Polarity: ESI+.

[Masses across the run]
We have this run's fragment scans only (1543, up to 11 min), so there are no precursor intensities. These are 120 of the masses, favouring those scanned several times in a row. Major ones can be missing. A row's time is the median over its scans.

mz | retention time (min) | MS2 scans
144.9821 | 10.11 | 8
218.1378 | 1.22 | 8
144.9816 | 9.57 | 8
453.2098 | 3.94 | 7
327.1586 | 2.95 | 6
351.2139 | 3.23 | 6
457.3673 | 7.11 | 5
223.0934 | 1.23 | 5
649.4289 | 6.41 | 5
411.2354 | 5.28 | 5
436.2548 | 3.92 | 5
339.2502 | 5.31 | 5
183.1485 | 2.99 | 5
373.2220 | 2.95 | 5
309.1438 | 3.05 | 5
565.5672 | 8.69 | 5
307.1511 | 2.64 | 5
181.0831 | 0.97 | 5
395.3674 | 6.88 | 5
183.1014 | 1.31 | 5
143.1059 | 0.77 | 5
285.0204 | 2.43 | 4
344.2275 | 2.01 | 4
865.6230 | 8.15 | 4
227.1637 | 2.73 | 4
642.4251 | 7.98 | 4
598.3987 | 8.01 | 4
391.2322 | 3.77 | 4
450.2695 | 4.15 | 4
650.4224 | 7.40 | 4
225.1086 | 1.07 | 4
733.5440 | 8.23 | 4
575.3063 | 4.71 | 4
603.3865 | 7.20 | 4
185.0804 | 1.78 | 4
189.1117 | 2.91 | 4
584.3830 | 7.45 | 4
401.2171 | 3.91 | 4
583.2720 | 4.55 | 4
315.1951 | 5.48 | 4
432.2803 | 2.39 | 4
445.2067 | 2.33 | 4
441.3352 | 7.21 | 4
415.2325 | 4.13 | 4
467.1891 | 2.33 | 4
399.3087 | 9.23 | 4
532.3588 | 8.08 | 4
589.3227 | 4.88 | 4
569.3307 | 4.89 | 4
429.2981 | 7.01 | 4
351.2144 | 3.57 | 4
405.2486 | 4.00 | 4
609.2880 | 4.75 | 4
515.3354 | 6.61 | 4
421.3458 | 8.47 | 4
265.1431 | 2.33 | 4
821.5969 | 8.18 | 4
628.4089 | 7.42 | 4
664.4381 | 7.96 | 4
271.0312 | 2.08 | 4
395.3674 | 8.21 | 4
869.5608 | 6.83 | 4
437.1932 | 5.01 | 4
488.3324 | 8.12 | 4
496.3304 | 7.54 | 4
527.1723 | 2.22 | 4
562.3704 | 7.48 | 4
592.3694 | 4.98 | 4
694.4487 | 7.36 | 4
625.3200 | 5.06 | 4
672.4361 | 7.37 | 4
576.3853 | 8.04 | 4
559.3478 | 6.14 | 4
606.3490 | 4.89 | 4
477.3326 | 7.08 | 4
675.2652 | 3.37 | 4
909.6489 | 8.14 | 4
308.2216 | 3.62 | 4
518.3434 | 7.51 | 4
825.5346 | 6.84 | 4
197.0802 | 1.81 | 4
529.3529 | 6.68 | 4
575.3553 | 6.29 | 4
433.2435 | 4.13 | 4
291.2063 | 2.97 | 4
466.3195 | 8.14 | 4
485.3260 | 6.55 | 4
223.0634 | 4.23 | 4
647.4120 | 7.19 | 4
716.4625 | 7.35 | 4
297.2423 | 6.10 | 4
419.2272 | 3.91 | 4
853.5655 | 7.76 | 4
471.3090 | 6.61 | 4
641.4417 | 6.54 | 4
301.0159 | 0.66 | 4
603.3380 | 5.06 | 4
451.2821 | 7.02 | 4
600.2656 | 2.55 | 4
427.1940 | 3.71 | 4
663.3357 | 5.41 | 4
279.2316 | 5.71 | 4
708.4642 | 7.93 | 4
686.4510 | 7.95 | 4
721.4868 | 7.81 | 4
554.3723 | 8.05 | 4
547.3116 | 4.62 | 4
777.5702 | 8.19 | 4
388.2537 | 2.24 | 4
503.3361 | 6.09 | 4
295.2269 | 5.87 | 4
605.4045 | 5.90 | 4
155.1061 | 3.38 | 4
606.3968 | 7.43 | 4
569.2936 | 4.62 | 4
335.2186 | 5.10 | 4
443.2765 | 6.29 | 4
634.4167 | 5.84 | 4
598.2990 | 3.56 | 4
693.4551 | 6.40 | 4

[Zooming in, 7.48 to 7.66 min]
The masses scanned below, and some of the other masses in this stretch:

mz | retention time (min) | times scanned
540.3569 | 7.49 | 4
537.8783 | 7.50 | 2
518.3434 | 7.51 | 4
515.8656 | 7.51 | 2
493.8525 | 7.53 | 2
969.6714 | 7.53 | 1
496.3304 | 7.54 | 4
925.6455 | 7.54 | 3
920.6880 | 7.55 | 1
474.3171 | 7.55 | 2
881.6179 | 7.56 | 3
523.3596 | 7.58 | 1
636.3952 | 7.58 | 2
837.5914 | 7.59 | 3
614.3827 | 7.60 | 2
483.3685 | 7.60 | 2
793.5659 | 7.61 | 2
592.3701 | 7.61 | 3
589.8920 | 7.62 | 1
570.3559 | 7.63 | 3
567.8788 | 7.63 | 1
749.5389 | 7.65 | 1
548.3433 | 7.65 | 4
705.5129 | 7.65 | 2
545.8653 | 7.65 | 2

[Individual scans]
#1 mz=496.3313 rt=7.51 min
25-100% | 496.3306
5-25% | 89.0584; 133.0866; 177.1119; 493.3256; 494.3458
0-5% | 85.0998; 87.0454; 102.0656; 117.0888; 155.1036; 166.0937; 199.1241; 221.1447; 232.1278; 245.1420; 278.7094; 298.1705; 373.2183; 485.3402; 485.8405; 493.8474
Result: Fragments with one fitting formula: 102.0656 C3H8N3O+.

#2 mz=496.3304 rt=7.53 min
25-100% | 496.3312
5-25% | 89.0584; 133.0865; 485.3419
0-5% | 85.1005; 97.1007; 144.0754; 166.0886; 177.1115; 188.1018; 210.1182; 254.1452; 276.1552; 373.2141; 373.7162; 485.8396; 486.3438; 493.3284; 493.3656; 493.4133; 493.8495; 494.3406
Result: Fragments with one fitting formula: 97.1007 C7H13+, 85.1005 C6H13+.

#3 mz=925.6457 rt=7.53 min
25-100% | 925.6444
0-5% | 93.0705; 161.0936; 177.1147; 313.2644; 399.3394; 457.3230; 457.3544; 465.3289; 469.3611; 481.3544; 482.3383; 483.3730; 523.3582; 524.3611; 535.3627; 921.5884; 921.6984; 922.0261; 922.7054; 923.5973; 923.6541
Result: Best ion formula, uncertain: C46H94NaO16+. This ion alone may not settle the call.

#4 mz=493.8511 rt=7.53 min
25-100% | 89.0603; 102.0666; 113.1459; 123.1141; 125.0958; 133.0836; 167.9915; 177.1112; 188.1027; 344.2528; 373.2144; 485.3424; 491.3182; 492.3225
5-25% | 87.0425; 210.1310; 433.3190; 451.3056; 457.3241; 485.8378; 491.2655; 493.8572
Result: Fragments with one fitting formula: 125.0958 C8H13O+.

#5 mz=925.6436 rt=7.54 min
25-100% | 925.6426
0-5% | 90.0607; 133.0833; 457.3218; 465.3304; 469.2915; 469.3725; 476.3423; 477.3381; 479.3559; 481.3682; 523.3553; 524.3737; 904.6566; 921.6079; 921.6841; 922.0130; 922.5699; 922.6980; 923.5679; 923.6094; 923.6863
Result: Best ion formula, uncertain: C46H94NaO16+. This ion alone may not settle the call.

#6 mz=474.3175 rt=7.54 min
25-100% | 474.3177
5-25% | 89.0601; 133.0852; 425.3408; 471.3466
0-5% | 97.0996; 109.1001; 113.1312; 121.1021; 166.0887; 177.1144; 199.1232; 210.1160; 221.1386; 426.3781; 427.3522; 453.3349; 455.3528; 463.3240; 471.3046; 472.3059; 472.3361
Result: Fragments with one fitting formula: 89.0601 C4H9O2+.

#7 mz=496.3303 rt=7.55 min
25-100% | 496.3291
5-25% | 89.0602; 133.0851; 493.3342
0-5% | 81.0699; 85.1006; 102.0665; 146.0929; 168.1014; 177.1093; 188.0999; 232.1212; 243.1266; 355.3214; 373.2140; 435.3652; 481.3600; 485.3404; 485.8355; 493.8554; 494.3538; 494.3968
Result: Fragments with one fitting formula: 89.0602 C4H9O2+, 85.1006 C6H13+, 81.0699 C6H9+.

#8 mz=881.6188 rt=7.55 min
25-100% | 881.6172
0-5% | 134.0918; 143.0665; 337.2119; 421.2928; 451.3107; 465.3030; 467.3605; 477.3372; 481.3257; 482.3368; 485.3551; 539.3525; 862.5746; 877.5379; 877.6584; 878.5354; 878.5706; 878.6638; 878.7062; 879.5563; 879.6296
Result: Best ion formula, uncertain: C44H90NaO15+. This ion alone may not settle the call.

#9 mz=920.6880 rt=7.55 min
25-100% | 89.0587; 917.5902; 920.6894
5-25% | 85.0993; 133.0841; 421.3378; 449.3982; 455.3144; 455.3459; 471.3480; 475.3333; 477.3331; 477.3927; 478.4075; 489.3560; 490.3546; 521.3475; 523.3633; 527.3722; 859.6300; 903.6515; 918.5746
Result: Best ion formula, uncertain: C46H98NO16+. This scan alone may not settle the call.

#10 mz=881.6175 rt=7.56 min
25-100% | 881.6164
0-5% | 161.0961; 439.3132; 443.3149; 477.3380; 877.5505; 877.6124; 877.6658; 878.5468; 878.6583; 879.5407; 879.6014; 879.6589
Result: Best ion formula, uncertain: C44H90NaO15+. This ion alone may not settle the call.

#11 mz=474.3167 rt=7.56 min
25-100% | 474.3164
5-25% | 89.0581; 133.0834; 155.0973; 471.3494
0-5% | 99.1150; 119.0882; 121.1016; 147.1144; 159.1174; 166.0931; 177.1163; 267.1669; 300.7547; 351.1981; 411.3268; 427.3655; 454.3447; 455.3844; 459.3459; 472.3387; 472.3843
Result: Fragments with one fitting formula: 121.1016 C9H13+.

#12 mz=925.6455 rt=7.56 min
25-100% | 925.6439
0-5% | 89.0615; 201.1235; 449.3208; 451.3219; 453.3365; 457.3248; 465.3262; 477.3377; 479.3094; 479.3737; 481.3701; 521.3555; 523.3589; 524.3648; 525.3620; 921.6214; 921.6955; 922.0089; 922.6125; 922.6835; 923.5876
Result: Best ion formula, uncertain: C46H94NaO16+. This ion alone may not settle the call.

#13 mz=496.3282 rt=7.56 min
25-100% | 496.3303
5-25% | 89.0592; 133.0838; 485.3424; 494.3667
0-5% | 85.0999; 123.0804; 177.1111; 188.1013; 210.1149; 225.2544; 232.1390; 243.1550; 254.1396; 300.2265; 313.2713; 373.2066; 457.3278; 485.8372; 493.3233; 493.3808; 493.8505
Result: Fragments with one fitting formula: 123.0804 C8H11O+, 89.0592 C4H9O2+.

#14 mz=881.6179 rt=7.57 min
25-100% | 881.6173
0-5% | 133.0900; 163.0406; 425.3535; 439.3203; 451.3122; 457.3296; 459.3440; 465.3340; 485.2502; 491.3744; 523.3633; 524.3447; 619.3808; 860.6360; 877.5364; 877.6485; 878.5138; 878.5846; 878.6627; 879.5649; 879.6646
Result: Ion formula C44H90NaO15+; adduct and structure open. This ion alone may not settle the call.

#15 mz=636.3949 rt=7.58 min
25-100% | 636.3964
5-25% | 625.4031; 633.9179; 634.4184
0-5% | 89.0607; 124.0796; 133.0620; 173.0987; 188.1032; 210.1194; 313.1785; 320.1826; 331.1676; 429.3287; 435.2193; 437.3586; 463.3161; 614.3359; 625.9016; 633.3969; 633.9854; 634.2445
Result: No confident match or formula.

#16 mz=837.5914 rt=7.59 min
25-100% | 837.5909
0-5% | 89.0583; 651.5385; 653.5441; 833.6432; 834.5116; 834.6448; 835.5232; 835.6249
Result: Best ion formula, uncertain: C42H86NaO14+. This ion alone may not settle the call.

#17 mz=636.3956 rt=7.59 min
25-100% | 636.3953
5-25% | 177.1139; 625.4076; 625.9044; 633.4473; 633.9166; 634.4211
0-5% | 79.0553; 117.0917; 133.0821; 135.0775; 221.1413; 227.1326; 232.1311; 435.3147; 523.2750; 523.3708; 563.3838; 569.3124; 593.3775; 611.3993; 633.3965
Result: No annotation.

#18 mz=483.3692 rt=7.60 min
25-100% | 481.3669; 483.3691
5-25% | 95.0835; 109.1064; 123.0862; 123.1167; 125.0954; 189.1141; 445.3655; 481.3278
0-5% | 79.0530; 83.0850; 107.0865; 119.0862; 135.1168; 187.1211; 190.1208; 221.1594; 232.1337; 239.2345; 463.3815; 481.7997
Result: Best ion formula, uncertain: C28H51O6+. This scan alone may not settle the call.

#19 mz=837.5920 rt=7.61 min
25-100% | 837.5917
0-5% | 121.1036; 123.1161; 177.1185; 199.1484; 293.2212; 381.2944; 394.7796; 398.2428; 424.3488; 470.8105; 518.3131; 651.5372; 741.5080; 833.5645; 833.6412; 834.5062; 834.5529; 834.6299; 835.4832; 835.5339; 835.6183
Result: Best ion formula, uncertain: C42H86NaO14+. This ion alone may not settle the call.

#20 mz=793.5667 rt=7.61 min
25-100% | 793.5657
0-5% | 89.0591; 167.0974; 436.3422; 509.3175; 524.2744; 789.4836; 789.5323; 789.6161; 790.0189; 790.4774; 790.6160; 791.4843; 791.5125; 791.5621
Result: Best ion formula, uncertain: C40H82NaO13+. This ion alone may not settle the call.

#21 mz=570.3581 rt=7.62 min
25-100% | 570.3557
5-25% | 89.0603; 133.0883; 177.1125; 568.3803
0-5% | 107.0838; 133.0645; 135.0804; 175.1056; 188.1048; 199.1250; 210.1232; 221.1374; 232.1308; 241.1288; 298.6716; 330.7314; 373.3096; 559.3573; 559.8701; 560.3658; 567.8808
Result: Fragments with one fitting formula: 135.0804 C9H11O+, 89.0603 C4H9O2+.

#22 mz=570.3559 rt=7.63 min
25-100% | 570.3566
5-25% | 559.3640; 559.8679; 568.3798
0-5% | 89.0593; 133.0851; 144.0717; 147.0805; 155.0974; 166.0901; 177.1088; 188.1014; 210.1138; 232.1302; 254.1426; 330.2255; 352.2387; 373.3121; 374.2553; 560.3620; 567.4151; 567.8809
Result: Fragments with one fitting formula: 89.0593 C4H9O2+.

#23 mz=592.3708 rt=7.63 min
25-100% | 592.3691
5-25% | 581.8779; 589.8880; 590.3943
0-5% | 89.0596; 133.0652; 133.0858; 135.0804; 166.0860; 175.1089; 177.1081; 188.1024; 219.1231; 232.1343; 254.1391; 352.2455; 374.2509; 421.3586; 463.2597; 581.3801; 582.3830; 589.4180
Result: Fragments with one fitting formula: 135.0804 C9H11O+, 133.0858 C6H13O3+, 89.0596 C4H9O2+.

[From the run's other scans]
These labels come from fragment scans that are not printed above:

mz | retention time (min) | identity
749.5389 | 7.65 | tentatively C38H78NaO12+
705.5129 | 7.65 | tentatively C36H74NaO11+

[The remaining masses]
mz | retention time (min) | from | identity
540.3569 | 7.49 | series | probably an ethoxylated polymer, one of a series with steps of C2H4O
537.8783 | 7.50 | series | probably an ethoxylated polymer, one of a series with steps of C2H4O
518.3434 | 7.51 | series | probably an ethoxylated polymer, one of a series with steps of C2H4O
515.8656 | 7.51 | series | probably an ethoxylated polymer, one of a series with steps of C2H4O
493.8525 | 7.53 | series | probably an ethoxylated polymer, one of a series with steps of C2H4O
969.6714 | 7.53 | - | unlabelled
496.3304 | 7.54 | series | probably an ethoxylated polymer, one of a series with steps of C2H4O
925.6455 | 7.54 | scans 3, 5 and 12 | tentatively C46H94NaO16+
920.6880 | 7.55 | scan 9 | tentatively C46H98NO16+
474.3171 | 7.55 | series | probably an ethoxylated polymer, one of a series with steps of C2H4O
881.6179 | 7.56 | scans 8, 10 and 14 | tentatively C44H90NaO15+
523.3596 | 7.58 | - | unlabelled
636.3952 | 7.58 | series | probably an ethoxylated polymer, one of a series with steps of C2H4O
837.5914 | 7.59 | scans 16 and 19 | tentatively C42H86NaO14+
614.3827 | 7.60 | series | probably an ethoxylated polymer, one of a series with steps of C2H4O
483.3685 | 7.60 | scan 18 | tentatively C28H51O6+
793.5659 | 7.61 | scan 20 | tentatively C40H82NaO13+
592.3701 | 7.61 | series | probably an ethoxylated polymer, one of a series with steps of C2H4O
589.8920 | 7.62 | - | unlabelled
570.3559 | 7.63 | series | probably an ethoxylated polymer, one of a series with steps of C2H4O
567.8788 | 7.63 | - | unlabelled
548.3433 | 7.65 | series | probably an ethoxylated polymer, one of a series with steps of C2H4O
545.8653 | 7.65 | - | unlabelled